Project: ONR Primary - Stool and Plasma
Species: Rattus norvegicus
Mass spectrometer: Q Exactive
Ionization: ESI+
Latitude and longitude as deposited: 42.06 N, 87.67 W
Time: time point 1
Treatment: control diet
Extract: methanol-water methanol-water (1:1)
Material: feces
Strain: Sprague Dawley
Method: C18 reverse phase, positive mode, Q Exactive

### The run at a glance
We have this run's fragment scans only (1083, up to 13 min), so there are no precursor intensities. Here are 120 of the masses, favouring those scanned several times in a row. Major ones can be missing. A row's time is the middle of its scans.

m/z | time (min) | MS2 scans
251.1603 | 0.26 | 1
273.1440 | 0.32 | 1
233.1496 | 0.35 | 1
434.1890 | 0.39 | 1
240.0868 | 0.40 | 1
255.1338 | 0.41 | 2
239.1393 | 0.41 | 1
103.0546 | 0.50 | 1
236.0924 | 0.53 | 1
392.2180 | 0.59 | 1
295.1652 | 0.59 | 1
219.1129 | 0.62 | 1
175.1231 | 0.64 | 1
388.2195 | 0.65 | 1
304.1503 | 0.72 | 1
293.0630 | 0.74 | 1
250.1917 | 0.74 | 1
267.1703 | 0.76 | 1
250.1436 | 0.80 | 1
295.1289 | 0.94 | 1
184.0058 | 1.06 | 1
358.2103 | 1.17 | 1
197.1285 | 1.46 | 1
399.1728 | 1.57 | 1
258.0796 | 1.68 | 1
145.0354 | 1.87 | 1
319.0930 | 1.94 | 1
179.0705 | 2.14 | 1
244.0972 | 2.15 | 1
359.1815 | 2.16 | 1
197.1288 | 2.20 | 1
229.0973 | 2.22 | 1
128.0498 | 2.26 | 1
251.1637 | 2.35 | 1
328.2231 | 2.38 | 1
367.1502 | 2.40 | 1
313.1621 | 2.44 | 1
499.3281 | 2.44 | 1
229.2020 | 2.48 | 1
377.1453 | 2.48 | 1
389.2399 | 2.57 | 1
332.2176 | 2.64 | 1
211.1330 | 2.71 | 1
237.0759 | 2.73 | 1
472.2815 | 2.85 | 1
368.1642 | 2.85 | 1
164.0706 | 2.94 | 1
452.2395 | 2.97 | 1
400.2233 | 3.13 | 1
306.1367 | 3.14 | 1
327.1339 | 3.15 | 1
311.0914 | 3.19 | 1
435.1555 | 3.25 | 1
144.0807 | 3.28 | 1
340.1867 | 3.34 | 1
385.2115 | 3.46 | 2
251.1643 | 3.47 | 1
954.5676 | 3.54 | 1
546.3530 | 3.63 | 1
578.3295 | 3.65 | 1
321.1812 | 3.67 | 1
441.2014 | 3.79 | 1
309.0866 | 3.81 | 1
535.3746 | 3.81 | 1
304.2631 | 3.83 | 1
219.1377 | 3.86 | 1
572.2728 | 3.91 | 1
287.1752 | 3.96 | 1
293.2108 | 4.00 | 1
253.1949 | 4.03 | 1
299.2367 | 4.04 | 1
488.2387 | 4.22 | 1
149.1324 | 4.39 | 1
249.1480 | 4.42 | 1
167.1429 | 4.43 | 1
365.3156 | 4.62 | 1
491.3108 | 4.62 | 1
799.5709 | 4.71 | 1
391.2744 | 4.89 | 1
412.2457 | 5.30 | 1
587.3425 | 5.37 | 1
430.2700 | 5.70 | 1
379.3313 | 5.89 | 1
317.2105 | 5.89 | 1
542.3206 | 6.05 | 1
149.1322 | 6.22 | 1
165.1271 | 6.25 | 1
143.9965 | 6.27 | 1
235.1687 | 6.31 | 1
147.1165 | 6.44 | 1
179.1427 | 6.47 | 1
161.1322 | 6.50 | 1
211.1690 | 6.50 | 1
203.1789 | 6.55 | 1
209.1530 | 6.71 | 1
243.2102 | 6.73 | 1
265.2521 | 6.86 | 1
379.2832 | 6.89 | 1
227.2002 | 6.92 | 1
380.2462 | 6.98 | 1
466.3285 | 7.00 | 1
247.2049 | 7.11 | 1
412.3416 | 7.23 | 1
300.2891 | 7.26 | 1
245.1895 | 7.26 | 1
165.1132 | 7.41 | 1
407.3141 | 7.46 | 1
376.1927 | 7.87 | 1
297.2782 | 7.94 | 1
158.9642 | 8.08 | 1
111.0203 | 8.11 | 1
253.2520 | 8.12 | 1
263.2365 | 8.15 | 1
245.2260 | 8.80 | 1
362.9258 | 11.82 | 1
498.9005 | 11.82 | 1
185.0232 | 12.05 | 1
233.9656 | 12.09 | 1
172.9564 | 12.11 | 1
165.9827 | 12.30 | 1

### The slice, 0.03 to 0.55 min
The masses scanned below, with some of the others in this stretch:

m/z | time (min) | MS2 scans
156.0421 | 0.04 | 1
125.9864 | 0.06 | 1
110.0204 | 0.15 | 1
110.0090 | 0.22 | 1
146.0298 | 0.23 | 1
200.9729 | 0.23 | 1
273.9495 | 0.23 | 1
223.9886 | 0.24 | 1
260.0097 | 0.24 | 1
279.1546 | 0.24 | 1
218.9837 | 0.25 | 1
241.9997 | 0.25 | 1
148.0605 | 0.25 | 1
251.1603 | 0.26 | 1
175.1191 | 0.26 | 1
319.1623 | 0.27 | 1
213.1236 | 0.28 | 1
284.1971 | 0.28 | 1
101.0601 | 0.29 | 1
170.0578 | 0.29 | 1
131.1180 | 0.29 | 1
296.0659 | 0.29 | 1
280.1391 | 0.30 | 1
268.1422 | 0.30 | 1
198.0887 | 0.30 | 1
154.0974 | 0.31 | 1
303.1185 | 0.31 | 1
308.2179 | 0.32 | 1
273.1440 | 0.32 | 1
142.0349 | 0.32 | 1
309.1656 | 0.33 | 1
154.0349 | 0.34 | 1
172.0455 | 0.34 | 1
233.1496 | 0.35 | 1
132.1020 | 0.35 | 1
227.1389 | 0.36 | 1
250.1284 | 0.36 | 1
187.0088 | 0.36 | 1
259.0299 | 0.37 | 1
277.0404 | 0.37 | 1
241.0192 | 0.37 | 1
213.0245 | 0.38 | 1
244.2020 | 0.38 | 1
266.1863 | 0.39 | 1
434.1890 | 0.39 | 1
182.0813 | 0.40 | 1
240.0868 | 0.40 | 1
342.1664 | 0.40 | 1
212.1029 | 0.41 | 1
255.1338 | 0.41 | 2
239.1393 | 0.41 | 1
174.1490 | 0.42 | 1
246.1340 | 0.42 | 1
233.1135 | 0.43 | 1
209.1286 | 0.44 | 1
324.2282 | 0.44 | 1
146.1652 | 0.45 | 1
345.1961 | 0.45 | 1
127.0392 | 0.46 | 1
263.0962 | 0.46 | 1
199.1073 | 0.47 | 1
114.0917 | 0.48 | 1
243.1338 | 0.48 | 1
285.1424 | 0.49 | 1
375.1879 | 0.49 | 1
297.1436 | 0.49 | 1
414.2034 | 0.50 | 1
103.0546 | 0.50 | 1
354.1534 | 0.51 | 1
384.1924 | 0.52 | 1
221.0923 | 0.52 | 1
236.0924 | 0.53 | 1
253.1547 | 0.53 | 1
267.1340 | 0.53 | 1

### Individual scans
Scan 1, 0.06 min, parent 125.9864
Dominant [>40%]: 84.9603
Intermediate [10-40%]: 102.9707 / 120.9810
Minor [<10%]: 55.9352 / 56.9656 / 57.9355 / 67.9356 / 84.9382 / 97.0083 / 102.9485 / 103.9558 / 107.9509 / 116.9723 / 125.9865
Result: Likely inorganic or metal-containing ion. Estimated probability 0.80.

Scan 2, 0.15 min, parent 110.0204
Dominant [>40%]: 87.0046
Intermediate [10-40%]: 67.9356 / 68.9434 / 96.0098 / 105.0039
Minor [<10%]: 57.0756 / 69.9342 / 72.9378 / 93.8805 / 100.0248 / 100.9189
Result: Likely inorganic or metal-containing ion. This scan alone may not settle the call. Estimated probability 0.90.

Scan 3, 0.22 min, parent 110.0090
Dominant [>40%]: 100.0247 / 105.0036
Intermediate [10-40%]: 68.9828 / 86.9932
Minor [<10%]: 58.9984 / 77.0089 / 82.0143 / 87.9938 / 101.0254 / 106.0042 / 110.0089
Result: Likely magnesium adduct ion: MgC3H4NO2+. Estimated probability 0.96.

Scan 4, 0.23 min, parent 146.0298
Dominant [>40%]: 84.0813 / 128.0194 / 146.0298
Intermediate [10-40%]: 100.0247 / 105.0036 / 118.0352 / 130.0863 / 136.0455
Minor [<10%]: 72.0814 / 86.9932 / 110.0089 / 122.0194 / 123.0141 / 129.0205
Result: Likely magnesium adduct ion: MgC3H8NO4+. Estimated probability 0.67.

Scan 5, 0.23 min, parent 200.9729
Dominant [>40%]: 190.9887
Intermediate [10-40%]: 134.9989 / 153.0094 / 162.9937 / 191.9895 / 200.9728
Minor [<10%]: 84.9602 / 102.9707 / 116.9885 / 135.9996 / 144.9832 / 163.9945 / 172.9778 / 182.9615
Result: Likely magnesium adduct ion: MgC8H3NO2S+. Estimated probability 0.62.

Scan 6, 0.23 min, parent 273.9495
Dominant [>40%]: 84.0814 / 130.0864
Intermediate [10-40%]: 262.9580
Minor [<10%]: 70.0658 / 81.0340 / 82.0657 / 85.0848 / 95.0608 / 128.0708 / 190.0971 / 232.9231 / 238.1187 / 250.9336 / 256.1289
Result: By mass alone: 70.0658 C4H8N+.

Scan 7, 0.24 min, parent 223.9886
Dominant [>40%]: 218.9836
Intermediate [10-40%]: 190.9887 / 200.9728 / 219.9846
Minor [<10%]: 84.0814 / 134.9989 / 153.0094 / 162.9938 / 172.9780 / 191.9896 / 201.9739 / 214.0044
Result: Likely metal adduct ion. Estimated probability 0.58.

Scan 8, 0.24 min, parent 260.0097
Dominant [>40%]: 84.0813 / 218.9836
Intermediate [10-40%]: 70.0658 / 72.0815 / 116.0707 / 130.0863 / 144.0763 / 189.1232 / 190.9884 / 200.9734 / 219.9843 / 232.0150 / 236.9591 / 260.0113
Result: Likely iron adduct ion: FeC10H13O3Na+. Estimated probability 0.70.

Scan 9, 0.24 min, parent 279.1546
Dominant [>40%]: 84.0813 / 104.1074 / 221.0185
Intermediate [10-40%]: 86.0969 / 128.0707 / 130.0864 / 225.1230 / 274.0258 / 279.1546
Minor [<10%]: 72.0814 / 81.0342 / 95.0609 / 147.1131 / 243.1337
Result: Losses from the precursor: 3 H2O to 225.1230. C11H23N2O6+; most likely C11H22N2O6 as [M+H]+. No structure assigned. This scan alone may not settle the call. Estimated probability 0.88.
Chance of each structure for C11H22N2O6 [M+H]+:
  NC(CCCCNCC(=O)C(O)C(O)CO)C(=O)O 12%
  not listed 88%

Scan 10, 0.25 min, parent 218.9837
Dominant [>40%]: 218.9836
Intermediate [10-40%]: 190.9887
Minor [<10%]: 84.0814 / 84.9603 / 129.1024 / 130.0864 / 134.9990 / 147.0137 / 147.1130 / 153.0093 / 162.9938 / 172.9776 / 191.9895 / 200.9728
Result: Likely inorganic or metal-containing ion. This scan alone may not settle the call. Estimated probability 0.78.

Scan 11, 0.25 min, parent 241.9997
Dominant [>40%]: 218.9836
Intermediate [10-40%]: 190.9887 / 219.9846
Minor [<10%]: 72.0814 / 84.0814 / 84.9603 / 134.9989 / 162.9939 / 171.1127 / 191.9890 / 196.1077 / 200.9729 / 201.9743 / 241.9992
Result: Likely inorganic or metal-containing ion. Estimated probability 0.80.

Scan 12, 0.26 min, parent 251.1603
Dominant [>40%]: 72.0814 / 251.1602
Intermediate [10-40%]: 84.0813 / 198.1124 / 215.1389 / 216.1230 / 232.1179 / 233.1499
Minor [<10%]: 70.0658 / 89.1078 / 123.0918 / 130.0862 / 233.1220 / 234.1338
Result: C10H23N2O5+; most likely C10H22N2O5 as [M+H]+. No structure assigned. Estimated probability 0.97.
Chance of each structure for C10H22N2O5 [M+H]+:
  NCCCCNCC(=O)C(O)C(O)C(O)CO (in silico) 5%
  NCCCCNC1C(O)OC(CO)C(O)C1O (in silico) 4%
  NCCCCNCC1(O)OC(CO)C(O)C1O (in silico) 4%
  NCCCCNC(C=O)C(O)C(O)C(O)CO (in silico) 3%
  not listed 84%

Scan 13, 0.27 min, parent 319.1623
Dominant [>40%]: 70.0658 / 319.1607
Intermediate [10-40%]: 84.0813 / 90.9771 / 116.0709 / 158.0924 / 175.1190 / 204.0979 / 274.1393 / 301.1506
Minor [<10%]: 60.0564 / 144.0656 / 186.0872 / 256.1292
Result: Assigned ions: 301.1506 C12H21N4O5+, 204.0979 C7H14N3O4+, 175.1190 C6H15N4O2+, 158.0924 C6H12N3O2+, 116.0709 C5H10NO2+, 70.0658 C4H8N+. C12H23N4O6+; most likely C12H22N4O6 as [M+H]+. No structure assigned. Estimated probability 0.85. Likely class: Carboxylic acids and derivatives.
Chance of each structure for C12H22N4O6 [M+H]+:
  Imidazolone A, NC(CCCN=C1NC(=O)C(CC(O)C(O)CO)N1)C(=O)O 32%
  NC1=NC(CC(O)C(O)CO)C(=O)N1CCCC(N)C(=O)O 9%
  N=C1NC(=O)C(CC(O)C(O)CO)N1CCCC(N)C(=O)O 7%
  CC1(O)NC(=NCCCC(N)C(=O)O)NC(C)(C(=O)O)C1O 4%
  not listed 48%

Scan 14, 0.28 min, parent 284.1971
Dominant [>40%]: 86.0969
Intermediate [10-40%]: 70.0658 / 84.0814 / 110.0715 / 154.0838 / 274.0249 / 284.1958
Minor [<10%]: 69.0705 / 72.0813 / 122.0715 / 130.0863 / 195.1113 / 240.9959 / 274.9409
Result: Ion formula probably C14H26N3O3+. The call may need more than this one scan. Estimated probability 0.54.

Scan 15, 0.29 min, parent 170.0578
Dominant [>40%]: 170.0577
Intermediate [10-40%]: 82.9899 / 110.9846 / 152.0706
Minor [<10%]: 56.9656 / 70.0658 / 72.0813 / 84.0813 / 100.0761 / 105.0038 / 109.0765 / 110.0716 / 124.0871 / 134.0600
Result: Losses from the precursor: C3H9N to 110.9846. C6H13KNO2+; most likely C6H13NO2 as [M+K]+. No structure assigned. This ion alone may not settle the call. Estimated probability 0.74.

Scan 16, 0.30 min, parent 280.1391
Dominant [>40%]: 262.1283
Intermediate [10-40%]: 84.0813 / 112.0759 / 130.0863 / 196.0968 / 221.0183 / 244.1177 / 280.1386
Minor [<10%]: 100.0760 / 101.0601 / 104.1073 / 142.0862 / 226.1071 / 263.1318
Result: Fragment formulas: 262.1283 C11H20NO6+, 130.0863 C6H12NO2+. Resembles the [M+H]+ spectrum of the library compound (CC(CO)NC(C=O)C(O)C(O)C(O)CO, m/z 238.1285); the precursor differs by +C2H2O. That gives C11H21NO7 ([M+H]+). The scaffold is a hypothesis.

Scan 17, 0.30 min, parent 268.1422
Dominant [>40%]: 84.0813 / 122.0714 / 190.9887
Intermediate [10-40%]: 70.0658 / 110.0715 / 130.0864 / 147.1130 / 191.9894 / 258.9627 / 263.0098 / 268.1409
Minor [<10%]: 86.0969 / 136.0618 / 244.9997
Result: By mass alone: 147.1130 C6H15N2O2+, 130.0864 C6H12NO2+, 122.0714 C6H8N3+, 84.0813 C5H10N+, 70.0658 C4H8N+. Possible markers: 84.0813 (lysine or pipecolate immonium).

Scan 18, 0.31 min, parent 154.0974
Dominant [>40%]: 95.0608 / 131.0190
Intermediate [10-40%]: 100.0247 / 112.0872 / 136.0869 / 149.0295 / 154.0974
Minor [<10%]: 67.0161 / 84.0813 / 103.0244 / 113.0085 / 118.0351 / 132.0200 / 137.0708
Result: Peaks explained: 136.0869 C7H10N3+, 112.0872 C5H10N3+, 95.0608 C5H7N2+. Putatively N-Acetylhistamine (C7H11N3O, [M+H]+): C(C)(=O)NCCc1c[nH]cn1 A positional isomer or stereoisomer could give the same spectrum.

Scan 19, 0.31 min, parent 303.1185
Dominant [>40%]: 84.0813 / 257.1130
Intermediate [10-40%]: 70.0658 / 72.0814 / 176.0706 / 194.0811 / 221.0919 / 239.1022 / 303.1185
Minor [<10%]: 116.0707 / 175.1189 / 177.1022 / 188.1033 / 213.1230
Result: Fragments: 257.1130 C11H17N2O5+, 194.0811 C10H12NO3+, 84.0813 C5H10N+, 70.0658 C4H8N+. C12H19N2O7+; most likely C12H18N2O7 as [M+H]+. No structure assigned. Estimated probability 0.85. Likely class: Carboxylic acids and derivatives.

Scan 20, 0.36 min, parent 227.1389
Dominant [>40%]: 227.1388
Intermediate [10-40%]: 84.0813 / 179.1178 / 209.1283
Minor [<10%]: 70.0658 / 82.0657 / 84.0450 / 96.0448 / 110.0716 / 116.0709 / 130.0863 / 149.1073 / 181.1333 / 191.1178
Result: Assigned ions: 209.1283 C11H17N2O2+, 179.1178 C10H15N2O+, 84.0813 C5H10N+. Composition C11H19N2O3+; not identified further. Estimated probability 0.98.

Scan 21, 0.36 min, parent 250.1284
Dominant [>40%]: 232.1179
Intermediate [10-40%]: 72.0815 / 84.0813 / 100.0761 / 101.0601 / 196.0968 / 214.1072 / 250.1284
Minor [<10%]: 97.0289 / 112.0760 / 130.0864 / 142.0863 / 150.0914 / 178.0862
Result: Assigned product ions: 232.1179 C10H18NO5+, 214.1072 C10H16NO4+, 196.0968 C10H14NO3+. Level 3: related to the [M+H]+ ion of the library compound, CC(CO)NC(C=O)C(O)C(O)C(O)CO, with +C (+12.0000 Da). Formula C10H19NO6, [M+H]+. The link is tentative.

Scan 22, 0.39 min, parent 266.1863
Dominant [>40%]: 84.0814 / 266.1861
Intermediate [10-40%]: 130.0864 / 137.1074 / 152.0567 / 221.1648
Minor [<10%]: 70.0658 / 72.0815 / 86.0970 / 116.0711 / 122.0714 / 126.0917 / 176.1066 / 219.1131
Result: Assigned ions: 221.1648 C13H21N2O+, 137.1074 C8H13N2+, 130.0864 C6H12NO2+, 84.0814 C5H10N+. Ion formula probably C14H24N3O2+. Estimated probability 0.54.

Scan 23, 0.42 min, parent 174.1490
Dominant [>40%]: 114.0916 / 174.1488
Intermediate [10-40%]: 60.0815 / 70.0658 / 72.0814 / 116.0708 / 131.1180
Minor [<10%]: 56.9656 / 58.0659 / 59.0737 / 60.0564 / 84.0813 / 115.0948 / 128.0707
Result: Composition C9H20NO2+; not identified further. Estimated probability 0.99.

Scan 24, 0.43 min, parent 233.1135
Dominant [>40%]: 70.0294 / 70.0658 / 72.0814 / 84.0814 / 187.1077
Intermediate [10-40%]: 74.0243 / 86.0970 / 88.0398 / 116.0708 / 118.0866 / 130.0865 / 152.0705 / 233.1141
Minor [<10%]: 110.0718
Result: Peaks explained: 187.1077 C8H15N2O3+, 118.0866 C5H12NO2+, 84.0814 C5H10N+, 72.0814 C4H10N+, 70.0658 C4H8N+, 70.0294 C3H4NO+. C9H17N2O5+; most likely C9H16N2O5 as [M+H]+. No structure assigned. Estimated probability 0.94.
Chance of each structure for C9H16N2O5 [M+H]+:
  CC(C)C(NC(=O)CC(N)C(=O)O)C(=O)O 46%
  Aspartyl-Valine, CC(C)C(NC(=O)C(N)CC(=O)O)C(=O)O 17%
  not listed 37%

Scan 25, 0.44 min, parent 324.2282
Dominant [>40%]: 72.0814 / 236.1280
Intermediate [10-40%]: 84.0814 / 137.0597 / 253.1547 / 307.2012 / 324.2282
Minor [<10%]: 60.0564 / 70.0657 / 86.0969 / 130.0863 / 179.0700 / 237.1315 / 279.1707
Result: Assigned product ions: 307.2012 C17H27N2O3+, 236.1280 C13H18NO3+, 72.0814 C4H10N+. C17H30N3O3+; most likely C17H29N3O3 as [M+H]+. No structure assigned. Estimated probability 0.96. Likely class: Phenols.
Chance of each structure for C17H29N3O3 [M+H]+:
  COc1cc(CCC(=O)NCCCNCCCCN)ccc1O (in silico) 19%
  COc1cc(CCC(=O)NCCCCNCCCN)ccc1O (in silico) 3%
  not listed 78%

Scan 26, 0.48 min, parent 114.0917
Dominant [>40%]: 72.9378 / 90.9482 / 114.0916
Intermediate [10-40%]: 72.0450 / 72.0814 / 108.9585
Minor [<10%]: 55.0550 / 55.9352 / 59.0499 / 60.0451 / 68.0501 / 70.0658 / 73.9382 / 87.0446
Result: Losses from the precursor: C2H2O to 72.0814, C3H6 to 72.0450. Assigned product ions: 72.0814 C4H10N+, 72.0450 C3H6NO+, 59.0499 C3H7O+, 55.0550 C4H7+. Ion formula probably C6H12NO+. Possibly formed in the source. Much of the strong signal is not assigned to this ion.

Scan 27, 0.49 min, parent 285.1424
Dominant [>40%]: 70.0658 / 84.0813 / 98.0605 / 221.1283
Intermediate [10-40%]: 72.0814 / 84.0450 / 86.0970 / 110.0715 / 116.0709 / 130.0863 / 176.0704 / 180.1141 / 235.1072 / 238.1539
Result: Assigned product ions: 235.1072 C12H15N2O3+, 221.1283 C12H17N2O2+, 98.0605 C5H8NO+, 86.0970 C5H12N+, 84.0813 C5H10N+, 70.0658 C4H8N+. Composition C13H21N2O5+; not identified further. Estimated probability 0.97. Likely class: Carboxylic acids and derivatives.

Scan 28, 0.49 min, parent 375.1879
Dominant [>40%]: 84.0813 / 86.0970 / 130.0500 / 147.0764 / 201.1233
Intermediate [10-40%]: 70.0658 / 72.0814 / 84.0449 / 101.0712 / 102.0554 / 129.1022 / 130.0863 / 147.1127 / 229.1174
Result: Peaks explained: 147.0764 C5H11N2O3+, 84.0813 C5H10N+. Tentatively Leu-Asp-Gln, CC(C)CC(N)C(=O)NC(CC(=O)O)C(=O)NC(CCC(N)=O)C(=O)O or a related isomer (C15H26N4O7, [M+H]+). Estimated probability 0.51.

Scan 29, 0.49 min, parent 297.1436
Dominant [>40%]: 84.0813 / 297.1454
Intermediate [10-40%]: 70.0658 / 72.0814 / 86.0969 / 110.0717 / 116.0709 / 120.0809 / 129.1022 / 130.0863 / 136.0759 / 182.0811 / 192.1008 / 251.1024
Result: Losses from the precursor: C2H6O to 251.1024. Fragments: 84.0813 C5H10N+, 70.0658 C4H8N+. Ion formula probably C14H21N2O5+. Estimated probability 0.54.

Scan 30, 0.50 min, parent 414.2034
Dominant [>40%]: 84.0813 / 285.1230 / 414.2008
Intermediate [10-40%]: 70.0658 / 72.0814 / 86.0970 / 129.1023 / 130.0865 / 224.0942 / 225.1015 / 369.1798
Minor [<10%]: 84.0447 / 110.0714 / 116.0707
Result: By mass alone: 130.0865 C6H12NO2+, 86.0970 C5H12N+, 84.0813 C5H10N+, 72.0814 C4H10N+, 70.0658 C4H8N+. Possible markers: 86.0970 (leucine or isoleucine immonium), 84.0813 (lysine or pipecolate immonium), 70.0658 (proline immonium).

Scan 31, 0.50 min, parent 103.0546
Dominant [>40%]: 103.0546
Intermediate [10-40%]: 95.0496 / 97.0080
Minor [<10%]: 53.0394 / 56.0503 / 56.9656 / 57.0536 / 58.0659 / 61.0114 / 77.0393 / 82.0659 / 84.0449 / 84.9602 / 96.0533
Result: Ion formula probably C8H7+. The call may need more than this one scan.

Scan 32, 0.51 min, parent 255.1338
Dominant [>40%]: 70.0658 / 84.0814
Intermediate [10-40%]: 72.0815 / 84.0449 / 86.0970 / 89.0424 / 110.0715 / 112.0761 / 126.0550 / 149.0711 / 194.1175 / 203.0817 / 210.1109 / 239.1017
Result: C12H19N2O4+; most likely C12H18N2O4 as [M+H]+. No structure assigned. This scan alone may not settle the call. Estimated probability 0.85.
Chance of each structure for C12H18N2O4 [M+H]+:
  Furosine, NC(CCCCNCC(=O)c1ccco1)C(=O)O 8%
  Pyridosine, Cc1cc(=O)c(O)cn1CCCCC(N)C(=O)O 5%
  not listed 87%

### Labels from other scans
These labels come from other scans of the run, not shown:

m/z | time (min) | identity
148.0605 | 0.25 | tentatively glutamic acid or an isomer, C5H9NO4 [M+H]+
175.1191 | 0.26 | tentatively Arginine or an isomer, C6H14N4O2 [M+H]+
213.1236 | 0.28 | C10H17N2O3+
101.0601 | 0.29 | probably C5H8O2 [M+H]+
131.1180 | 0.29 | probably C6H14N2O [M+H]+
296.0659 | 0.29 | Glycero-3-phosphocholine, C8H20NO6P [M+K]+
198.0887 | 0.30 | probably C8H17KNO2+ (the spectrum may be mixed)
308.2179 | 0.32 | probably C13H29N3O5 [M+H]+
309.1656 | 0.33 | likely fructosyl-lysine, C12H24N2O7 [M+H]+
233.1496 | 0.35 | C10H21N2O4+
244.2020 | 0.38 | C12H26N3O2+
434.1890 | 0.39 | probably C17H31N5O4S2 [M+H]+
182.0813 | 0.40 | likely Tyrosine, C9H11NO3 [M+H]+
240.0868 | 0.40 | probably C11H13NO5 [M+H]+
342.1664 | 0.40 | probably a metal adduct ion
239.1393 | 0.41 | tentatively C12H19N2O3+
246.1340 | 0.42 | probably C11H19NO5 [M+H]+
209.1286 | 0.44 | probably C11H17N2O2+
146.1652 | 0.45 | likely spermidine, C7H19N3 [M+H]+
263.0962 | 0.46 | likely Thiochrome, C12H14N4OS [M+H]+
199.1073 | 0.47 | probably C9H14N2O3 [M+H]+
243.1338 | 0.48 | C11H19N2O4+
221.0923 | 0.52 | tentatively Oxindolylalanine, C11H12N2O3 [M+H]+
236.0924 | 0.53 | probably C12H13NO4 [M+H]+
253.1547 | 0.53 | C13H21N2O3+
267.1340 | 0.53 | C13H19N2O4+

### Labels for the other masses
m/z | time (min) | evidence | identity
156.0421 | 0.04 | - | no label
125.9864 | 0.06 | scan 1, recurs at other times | probably an inorganic or metal-containing ion (perhaps background, or a peak's tail)
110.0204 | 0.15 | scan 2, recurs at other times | probably an inorganic or metal-containing ion (perhaps background, or a peak's tail)
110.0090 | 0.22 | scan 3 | probably a magnesium adduct ion
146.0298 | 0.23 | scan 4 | probably a magnesium adduct ion
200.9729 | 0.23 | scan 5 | probably a magnesium adduct ion
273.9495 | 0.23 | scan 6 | no label
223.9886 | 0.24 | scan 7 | probably a metal adduct ion
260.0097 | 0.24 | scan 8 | probably an iron adduct ion
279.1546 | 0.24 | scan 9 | probably C11H22N2O6 [M+H]+
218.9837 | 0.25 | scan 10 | probably an inorganic or metal-containing ion
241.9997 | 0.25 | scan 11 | probably an inorganic or metal-containing ion
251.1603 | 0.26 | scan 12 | probably C10H22N2O5 [M+H]+
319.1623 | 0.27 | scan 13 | probably C12H22N4O6 [M+H]+
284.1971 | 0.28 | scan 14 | tentatively C14H26N3O3+
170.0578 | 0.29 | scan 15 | probably C6H13NO2 [M+K]+
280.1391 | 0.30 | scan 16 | probably C11H21NO7 [M+H]+
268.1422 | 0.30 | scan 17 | no label
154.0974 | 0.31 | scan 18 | putatively N-Acetylhistamine, C7H11N3O [M+H]+
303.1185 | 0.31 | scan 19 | probably C12H18N2O7 [M+H]+
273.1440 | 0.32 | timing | probably [M+H-2H2O]+ of the molecule that gives 309.1656 (likely fructosyl-lysine)
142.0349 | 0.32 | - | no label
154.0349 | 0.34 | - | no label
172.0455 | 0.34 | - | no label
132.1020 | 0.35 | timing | probably [M+H]+ of the molecule that gives 170.0578 (C6H13NO2)
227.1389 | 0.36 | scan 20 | C11H19N2O3+
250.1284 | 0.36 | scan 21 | probably C10H19NO6 [M+H]+
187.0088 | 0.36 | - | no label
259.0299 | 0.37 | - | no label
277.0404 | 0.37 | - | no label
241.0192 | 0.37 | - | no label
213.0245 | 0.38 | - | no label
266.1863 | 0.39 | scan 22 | tentatively C14H24N3O2+
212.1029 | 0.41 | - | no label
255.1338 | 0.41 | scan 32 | probably C12H18N2O4 [M+H]+
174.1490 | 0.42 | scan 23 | C9H20NO2+
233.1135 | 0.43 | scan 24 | probably C9H16N2O5 [M+H]+
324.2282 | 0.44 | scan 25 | probably C17H29N3O3 [M+H]+
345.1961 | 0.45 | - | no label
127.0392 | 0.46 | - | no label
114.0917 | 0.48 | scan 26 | tentatively C6H12NO+ (the spectrum may be mixed)
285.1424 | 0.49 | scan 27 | C13H21N2O5+
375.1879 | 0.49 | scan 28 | tentatively Leu-Asp-Gln or an isomer, C15H26N4O7 [M+H]+
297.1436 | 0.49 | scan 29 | tentatively C14H21N2O5+
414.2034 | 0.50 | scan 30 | no label
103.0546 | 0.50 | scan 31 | tentatively C8H7+
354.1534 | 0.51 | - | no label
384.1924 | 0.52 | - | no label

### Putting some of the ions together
- At 0.29 min, 2 masses probably come from one molecule, C6H13NO2: 170.0578 [M+K]+ and 132.1020 [M+H]+.
- At 0.33 min, 2 masses probably come from one molecule, likely fructosyl-lysine (C12H24N2O7): 309.1656 [M+H]+ and 273.1440 [M+H-2H2O]+.